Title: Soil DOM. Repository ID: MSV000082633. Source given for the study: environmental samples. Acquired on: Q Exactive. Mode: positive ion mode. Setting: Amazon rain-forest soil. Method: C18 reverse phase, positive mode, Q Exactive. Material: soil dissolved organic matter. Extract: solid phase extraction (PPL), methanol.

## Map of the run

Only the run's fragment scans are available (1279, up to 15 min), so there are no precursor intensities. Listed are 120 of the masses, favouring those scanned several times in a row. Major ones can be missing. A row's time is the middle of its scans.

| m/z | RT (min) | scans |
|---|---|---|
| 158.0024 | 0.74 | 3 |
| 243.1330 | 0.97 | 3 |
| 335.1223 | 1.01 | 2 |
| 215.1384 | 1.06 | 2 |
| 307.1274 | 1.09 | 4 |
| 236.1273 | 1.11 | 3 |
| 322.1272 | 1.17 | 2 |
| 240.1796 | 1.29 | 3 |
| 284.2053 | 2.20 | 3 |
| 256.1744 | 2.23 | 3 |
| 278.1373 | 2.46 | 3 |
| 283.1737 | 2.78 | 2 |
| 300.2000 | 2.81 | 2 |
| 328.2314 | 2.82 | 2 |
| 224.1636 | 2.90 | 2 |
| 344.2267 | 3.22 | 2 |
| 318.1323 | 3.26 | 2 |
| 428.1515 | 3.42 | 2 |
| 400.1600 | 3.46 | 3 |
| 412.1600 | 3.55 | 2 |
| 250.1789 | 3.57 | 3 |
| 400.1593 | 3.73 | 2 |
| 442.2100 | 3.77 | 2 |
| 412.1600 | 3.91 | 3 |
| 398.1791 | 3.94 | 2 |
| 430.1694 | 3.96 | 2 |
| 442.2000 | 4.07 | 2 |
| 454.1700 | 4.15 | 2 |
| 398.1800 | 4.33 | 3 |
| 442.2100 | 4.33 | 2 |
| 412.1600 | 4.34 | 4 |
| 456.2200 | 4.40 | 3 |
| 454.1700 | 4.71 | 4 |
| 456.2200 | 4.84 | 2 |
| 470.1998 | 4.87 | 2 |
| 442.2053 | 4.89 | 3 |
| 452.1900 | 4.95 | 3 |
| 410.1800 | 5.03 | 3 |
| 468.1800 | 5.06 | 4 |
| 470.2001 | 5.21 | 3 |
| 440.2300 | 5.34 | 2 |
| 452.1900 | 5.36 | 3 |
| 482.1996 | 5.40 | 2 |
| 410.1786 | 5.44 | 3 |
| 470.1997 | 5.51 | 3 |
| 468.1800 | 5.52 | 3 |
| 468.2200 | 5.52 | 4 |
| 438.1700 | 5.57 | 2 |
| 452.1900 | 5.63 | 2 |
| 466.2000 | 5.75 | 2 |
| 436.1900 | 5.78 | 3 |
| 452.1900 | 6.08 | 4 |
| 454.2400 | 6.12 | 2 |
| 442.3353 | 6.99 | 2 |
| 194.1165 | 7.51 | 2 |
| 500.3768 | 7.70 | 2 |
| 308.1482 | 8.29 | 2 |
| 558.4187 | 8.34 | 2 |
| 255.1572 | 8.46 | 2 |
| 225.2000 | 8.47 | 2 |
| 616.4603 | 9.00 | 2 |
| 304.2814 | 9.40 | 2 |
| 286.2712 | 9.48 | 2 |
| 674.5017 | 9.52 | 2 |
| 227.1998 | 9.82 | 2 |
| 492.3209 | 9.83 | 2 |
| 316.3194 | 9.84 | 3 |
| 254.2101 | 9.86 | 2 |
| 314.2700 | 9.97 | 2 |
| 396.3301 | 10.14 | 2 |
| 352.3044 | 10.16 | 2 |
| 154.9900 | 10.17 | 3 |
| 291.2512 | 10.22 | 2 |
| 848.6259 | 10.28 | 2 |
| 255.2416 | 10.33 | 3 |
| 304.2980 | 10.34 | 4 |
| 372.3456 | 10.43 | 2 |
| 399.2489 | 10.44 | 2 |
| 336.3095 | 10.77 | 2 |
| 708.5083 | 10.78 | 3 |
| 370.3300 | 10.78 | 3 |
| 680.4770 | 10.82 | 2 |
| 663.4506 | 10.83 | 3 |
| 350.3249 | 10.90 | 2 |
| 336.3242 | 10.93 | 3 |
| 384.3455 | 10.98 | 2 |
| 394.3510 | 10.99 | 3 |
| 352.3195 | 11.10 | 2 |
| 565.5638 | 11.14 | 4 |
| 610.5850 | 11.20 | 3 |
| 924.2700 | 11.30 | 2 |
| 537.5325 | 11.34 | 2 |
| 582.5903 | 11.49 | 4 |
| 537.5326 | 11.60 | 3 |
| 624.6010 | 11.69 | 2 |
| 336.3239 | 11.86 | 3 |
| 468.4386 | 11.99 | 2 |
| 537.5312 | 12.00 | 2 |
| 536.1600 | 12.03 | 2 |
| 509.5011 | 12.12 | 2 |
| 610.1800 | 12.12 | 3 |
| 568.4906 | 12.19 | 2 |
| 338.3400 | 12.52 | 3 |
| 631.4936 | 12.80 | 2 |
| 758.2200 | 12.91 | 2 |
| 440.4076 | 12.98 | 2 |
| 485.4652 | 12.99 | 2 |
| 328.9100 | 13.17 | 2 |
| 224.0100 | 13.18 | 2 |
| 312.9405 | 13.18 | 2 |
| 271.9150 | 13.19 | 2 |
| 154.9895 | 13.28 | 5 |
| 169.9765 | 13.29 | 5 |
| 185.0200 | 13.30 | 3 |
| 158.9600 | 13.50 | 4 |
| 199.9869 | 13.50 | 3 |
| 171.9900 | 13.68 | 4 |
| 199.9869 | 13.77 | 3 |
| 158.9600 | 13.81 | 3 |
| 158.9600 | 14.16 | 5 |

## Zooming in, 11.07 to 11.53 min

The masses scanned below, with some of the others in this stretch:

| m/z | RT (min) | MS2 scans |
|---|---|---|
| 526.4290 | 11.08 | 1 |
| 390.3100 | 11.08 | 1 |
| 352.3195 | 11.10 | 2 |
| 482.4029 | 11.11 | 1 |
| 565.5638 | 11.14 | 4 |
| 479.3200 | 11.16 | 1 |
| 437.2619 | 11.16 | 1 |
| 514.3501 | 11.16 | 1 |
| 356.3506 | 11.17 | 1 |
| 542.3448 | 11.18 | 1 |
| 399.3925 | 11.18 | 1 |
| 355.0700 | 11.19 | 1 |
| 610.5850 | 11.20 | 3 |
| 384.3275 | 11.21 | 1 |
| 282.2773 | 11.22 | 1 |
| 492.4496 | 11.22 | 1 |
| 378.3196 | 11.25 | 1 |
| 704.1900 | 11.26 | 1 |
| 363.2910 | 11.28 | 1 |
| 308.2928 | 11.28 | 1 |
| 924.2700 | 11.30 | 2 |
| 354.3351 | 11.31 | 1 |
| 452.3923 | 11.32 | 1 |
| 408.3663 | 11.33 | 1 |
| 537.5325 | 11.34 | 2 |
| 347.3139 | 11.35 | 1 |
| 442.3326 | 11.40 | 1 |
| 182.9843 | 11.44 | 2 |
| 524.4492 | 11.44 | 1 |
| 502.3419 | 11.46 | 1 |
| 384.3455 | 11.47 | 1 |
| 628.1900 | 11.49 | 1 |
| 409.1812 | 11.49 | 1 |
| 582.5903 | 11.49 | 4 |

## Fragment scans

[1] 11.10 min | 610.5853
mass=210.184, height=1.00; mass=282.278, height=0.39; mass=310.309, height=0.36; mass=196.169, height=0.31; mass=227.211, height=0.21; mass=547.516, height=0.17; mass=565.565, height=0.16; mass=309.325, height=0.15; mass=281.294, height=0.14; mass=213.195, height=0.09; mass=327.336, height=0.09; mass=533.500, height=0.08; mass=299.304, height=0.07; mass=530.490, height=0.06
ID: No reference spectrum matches. Ranked ion formulas (unconfirmed): C37H76N3O3+, score 0.14. Losses from the precursor: CH3NO to 565.565.

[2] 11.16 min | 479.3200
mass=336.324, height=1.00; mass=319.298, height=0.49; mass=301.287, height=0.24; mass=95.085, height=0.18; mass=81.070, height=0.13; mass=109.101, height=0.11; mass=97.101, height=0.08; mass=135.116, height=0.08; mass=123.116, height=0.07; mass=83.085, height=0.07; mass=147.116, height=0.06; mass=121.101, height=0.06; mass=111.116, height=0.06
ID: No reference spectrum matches. Ranked ion formulas (unconfirmed): C25H43N4O5+, score 0.26. Low-mass fragments fit 147.116 C11H15+, 135.116 C10H15+, 123.116 C9H15+, 121.101 C9H13+, 111.116 C8H15+, 109.101 C8H13+, 97.101 C7H13+, 95.085 C7H11+, 83.085 C6H11+, 81.070 C6H9+.

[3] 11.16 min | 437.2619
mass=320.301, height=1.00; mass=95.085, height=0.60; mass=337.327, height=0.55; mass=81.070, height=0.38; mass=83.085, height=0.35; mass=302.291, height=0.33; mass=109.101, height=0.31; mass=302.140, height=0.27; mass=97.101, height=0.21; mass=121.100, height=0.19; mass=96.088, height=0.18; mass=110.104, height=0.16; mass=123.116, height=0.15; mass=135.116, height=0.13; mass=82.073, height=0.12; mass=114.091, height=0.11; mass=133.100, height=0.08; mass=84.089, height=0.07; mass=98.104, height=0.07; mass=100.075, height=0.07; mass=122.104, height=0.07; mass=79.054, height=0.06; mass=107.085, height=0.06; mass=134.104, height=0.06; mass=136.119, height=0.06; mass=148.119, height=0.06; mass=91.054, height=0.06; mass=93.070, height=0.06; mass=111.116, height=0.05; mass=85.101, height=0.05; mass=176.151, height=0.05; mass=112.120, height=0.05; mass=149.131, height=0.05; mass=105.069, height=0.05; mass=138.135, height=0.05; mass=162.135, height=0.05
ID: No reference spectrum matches. No confident formula. Low-mass fragments fit 149.131 C11H17+, 135.116 C10H15+, 133.100 C10H13+, 123.116 C9H15+, 121.100 C9H13+, 114.091 C6H12NO+, 111.116 C8H15+, 109.101 C8H13+, 107.085 C8H11+, 105.069 C8H9+, 100.075 C5H10NO+, 97.101 C7H13+, 95.085 C7H11+, 93.070 C7H9+, 91.054 C7H7+, 85.101 C6H13+, 83.085 C6H11+, 81.070 C6H9+, 79.054 C6H7+.

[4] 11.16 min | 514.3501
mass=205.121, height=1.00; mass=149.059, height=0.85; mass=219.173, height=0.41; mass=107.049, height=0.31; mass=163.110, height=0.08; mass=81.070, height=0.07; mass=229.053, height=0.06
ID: Ion formula C31H48NO5+; adduct and structure open. Confidence 0.95.
Assigned peaks:
81.070 = C6H9+
107.049 = C7H7O+
149.059 = C9H9O2+
163.110 = C11H15O+
205.121 = C13H17O2+
219.173 = C15H23O+

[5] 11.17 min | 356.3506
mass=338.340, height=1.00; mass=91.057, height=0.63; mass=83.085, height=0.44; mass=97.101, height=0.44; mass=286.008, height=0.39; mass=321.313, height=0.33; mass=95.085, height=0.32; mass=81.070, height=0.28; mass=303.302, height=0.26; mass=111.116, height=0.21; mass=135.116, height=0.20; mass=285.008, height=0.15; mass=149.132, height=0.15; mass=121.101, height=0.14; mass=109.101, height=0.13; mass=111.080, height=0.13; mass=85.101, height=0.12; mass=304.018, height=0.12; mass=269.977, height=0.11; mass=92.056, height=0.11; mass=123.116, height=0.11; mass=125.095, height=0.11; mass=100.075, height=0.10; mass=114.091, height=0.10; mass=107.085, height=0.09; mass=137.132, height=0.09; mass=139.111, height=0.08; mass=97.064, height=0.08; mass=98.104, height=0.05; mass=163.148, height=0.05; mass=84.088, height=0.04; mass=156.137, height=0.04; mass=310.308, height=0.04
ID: Likely formula C22H45NO2 ([M+H]+, ion C22H46NO2+). Confidence 0.84. Likely class: Fatty Acyls.
Assigned peaks:
81.070 = C6H9+
83.085 = C6H11+
85.101 = C6H13+
95.085 = C7H11+
97.064 = C6H9O+
97.101 = C7H13+
100.075 = C5H10NO+
107.085 = C8H11+
109.101 = C8H13+
111.080 = C7H11O+
111.116 = C8H15+
114.091 = C6H12NO+
121.101 = C9H13+
123.116 = C9H15+
125.095 = C8H13O+
135.116 = C10H15+
137.132 = C10H17+
139.111 = C9H15O+
149.132 = C11H17+
156.137 = C9H18NO+
163.148 = C12H19+
310.308 = C20H40NO+ loss of C2H6O
321.313 = C22H41O+ loss of H2O + NH3
338.340 = C22H44NO+ loss of H2O

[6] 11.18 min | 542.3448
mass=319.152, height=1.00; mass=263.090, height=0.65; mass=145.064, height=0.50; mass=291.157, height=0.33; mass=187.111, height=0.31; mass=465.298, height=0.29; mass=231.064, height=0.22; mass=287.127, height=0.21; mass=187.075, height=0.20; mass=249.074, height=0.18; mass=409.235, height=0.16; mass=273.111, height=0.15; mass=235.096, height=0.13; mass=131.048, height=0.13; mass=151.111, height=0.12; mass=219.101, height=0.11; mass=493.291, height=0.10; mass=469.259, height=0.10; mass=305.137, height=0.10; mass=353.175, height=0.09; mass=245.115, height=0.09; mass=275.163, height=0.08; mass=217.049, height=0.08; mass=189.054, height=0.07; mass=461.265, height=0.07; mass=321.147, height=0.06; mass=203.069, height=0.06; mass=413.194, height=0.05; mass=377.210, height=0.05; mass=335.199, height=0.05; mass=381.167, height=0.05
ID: Likely formula C32H44O6 ([M+NH4]+, ion C32H48NO6+). Confidence 0.99.
Assigned peaks:
131.048 = C9H7O+
145.064 = C10H9O+
151.111 = C10H15O+
187.075 = C12H11O2+
187.111 = C13H15O+
189.054 = C11H9O3+
203.069 = C12H11O3+
217.049 = C12H9O4+
219.101 = C13H15O3+
231.064 = C13H11O4+
235.096 = C13H15O4+
245.115 = C15H17O3+
249.074 = C13H13O5+
263.090 = C14H15O5+
273.111 = C16H17O4+
275.163 = C17H23O3+
287.127 = C17H19O4+
291.157 = C17H23O4+
305.137 = C17H21O5+
319.152 = C18H23O5+
335.199 = C23H27O2+
409.235 = C26H33O4+
413.194 = C24H29O6+
461.265 = C30H37O4+
465.298 = C30H41O4+ loss of C2H7NO2

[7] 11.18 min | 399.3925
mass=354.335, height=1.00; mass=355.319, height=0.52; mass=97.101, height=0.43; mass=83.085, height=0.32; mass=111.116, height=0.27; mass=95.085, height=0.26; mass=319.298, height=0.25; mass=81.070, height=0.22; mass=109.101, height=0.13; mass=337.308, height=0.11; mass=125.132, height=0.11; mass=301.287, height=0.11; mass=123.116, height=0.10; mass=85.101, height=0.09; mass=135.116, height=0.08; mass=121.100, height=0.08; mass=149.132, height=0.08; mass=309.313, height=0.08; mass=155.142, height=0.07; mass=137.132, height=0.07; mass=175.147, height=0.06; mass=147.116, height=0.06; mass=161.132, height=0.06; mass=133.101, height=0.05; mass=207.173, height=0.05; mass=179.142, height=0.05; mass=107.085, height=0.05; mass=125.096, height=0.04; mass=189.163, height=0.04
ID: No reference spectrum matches. No confident formula. Losses from the precursor: C2H7N to 354.335. Low-mass fragments fit 161.132 C12H17+, 155.142 C10H19O+, 149.132 C11H17+, 147.116 C11H15+, 137.132 C10H17+, 135.116 C10H15+, 125.132 C9H17+, 123.116 C9H15+, 121.100 C9H13+, 111.116 C8H15+, 109.101 C8H13+, 97.101 C7H13+, 95.085 C7H11+, 85.101 C6H13+, 83.085 C6H11+, 81.070 C6H9+.

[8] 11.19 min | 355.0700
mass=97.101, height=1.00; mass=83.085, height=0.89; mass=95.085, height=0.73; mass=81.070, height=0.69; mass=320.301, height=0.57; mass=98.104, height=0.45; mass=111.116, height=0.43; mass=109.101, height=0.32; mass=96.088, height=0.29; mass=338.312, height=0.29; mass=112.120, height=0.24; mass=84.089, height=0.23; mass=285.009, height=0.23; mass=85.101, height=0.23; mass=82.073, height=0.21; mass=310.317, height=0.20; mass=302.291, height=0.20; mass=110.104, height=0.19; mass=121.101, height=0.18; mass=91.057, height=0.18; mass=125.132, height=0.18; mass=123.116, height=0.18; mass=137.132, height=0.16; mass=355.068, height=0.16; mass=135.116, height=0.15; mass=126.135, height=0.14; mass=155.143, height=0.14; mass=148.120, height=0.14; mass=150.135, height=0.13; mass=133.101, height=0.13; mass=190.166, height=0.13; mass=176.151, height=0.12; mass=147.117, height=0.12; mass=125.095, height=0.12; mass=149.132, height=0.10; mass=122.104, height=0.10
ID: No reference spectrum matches. No confident formula. Low-mass fragments fit 149.132 C11H17+, 147.117 C11H15+, 137.132 C10H17+, 135.116 C10H15+, 133.101 C10H13+, 125.132 C9H17+, 125.095 C8H13O+, 123.116 C9H15+, 121.101 C9H13+, 111.116 C8H15+, 109.101 C8H13+, 97.101 C7H13+, 95.085 C7H11+, 85.101 C6H13+, 83.085 C6H11+, 81.070 C6H9+.

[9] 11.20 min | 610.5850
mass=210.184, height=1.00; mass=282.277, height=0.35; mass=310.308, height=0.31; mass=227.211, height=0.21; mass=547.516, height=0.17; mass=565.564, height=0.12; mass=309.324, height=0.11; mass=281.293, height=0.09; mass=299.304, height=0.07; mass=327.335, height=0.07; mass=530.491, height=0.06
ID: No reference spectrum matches. Ranked ion formulas (unconfirmed): C37H76N3O3+, score 0.25. Losses from the precursor: CH3NO to 565.564.

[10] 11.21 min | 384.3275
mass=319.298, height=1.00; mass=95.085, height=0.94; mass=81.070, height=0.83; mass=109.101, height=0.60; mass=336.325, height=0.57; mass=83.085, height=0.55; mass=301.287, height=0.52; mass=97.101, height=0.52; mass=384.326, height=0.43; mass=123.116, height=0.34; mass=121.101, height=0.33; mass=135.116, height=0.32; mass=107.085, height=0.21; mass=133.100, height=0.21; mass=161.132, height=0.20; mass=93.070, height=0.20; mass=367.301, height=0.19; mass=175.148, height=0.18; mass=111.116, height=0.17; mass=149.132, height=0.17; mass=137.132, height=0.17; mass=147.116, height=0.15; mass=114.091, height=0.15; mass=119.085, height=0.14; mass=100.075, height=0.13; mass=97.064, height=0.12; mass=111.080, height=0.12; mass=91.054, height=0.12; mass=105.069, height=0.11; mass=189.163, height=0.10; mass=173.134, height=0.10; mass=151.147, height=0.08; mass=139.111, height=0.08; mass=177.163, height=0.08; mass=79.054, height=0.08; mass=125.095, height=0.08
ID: Likely formula C23H45NOS ([M+H]+, ion C23H46NOS+). Confidence 0.85.
Assigned peaks:
79.054 = C6H7+
81.070 = C6H9+
83.085 = C6H11+
91.054 = C7H7+
93.070 = C7H9+
95.085 = C7H11+
97.064 = C6H9O+
97.101 = C7H13+
100.075 = C5H10NO+
105.069 = C8H9+
107.085 = C8H11+
109.101 = C8H13+
111.080 = C7H11O+
111.116 = C8H15+
114.091 = C6H12NO+
119.085 = C9H11+
121.101 = C9H13+
123.116 = C9H15+
125.095 = C8H13O+
133.100 = C10H13+
135.116 = C10H15+
137.132 = C10H17+
139.111 = C9H15O+
147.116 = C11H15+
149.132 = C11H17+
151.147 = C11H19+
161.132 = C12H17+
173.134 = C10H21S+
175.148 = C13H19+
177.163 = C13H21+
189.163 = C14H21+
301.287 = C22H37+
319.298 = C22H39O+
336.325 = C22H42NO+ loss of CH4S
367.301 = C23H43OS+ loss of NH3
384.326 = C23H46NOS+ precursor

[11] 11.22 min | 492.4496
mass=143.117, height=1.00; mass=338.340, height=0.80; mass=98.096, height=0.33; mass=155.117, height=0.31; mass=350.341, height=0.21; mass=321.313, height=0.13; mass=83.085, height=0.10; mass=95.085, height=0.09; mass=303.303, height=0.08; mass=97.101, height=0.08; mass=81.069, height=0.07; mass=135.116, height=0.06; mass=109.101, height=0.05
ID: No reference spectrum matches. Ranked ion formulas (unconfirmed): C30H58N3O2+, score 0.52. Assuming C30H58N3O2+: assigned ions: 350.341 C23H44NO+, 338.340 C22H44NO+, 321.313 C22H41O+, 303.303 C22H39+, 155.117 C8H15N2O+, 143.117 C7H15N2O+, 135.116 C10H15+, 109.101 C8H13+, 98.096 C6H12N+, 97.101 C7H13+, 95.085 C7H11+, 83.085 C6H11+, 81.069 C6H9+.

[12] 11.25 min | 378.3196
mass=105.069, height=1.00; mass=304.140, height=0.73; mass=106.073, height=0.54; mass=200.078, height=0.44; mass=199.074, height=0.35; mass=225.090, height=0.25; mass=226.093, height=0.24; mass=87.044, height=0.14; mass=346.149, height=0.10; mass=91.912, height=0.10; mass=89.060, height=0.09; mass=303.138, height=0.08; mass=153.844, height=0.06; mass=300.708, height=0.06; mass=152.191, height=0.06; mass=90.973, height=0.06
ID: Ion formula C20H44NO5+; adduct and structure open. This scan alone may not settle the call. Some main peaks are unassigned, so the spectrum may be mixed.

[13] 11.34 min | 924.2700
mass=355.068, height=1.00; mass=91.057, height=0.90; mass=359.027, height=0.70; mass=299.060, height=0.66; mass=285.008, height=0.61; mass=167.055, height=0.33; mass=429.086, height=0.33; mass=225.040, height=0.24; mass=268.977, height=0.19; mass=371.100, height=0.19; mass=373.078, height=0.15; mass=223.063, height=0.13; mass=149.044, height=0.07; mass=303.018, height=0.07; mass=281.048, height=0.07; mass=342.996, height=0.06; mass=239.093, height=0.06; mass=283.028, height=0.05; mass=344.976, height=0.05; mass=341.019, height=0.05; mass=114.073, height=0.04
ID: Reads as siloxane background ion. Confidence 0.95.

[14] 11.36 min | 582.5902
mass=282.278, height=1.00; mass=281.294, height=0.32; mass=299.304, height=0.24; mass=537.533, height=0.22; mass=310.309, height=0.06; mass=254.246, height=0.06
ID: [M+NH4]+ of C36H72N2O2; a weak lead is N-[2-(hexadecanoylamino)ethyl]octadecanamide, CCCCCCCCCCCCCCCCCC(=O)NCCNC(=O)CCCCCCCCCCCCCCC or something close to it. Confidence 0.64.
Assigned peaks:
254.246 = C16H32NO+
281.294 = C18H37N2+
282.278 = C18H36NO+
299.304 = C18H39N2O+
310.309 = C20H40NO+
537.533 = C34H69N2O2+ loss of C2H7N

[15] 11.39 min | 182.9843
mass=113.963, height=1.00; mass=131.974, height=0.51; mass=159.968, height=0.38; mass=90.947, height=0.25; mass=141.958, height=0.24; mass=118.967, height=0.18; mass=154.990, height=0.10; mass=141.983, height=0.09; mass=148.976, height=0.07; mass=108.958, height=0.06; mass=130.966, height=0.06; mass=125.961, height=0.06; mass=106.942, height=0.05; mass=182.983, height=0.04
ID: Likely iron adduct ion: FeC5H7N2O2+. Confidence 0.91.

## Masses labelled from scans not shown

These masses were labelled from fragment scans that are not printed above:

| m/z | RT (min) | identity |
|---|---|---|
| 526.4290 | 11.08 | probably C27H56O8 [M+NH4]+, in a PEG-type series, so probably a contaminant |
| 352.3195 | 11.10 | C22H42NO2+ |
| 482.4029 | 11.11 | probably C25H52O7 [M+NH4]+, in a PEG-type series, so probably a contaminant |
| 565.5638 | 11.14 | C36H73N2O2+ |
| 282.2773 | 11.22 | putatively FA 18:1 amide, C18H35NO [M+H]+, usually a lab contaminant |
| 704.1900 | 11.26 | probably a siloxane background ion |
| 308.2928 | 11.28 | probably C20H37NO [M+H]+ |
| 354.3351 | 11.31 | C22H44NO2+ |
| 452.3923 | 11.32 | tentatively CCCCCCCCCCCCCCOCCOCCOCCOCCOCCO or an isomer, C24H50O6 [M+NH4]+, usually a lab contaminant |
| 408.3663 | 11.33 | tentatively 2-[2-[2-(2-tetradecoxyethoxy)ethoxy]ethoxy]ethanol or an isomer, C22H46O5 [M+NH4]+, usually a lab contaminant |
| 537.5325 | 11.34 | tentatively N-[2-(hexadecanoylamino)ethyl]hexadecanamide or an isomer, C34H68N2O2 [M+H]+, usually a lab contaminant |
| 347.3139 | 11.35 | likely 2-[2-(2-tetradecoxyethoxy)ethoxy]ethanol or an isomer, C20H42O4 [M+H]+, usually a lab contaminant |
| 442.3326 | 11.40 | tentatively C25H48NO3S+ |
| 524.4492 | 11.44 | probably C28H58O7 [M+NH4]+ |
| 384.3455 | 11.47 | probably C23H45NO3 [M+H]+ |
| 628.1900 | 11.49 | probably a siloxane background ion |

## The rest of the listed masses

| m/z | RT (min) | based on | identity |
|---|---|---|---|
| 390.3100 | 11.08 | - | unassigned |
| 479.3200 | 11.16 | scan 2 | unassigned |
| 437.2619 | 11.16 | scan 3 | unassigned |
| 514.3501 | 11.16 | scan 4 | C31H48NO5+ |
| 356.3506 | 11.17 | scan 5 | probably C22H45NO2 [M+H]+ |
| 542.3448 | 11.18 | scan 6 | probably C32H44O6 [M+NH4]+ |
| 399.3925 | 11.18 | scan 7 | unassigned |
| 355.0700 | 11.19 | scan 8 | unassigned |
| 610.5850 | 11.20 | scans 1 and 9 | unassigned |
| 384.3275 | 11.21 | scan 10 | probably C23H45NOS [M+H]+ |
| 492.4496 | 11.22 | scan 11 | unassigned |
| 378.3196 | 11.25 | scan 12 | probably C20H44NO5+ (the spectrum may be mixed) |
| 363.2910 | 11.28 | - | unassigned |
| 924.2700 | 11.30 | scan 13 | probably a siloxane background ion |
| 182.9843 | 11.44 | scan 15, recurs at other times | probably an iron adduct ion (perhaps background, or a peak's tail) |
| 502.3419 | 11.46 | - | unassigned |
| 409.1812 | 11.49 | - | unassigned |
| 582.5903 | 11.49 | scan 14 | tentatively N-[2-(hexadecanoylamino)ethyl]octadecanamide or an isomer, C36H72N2O2 [M+NH4]+, usually a lab contaminant |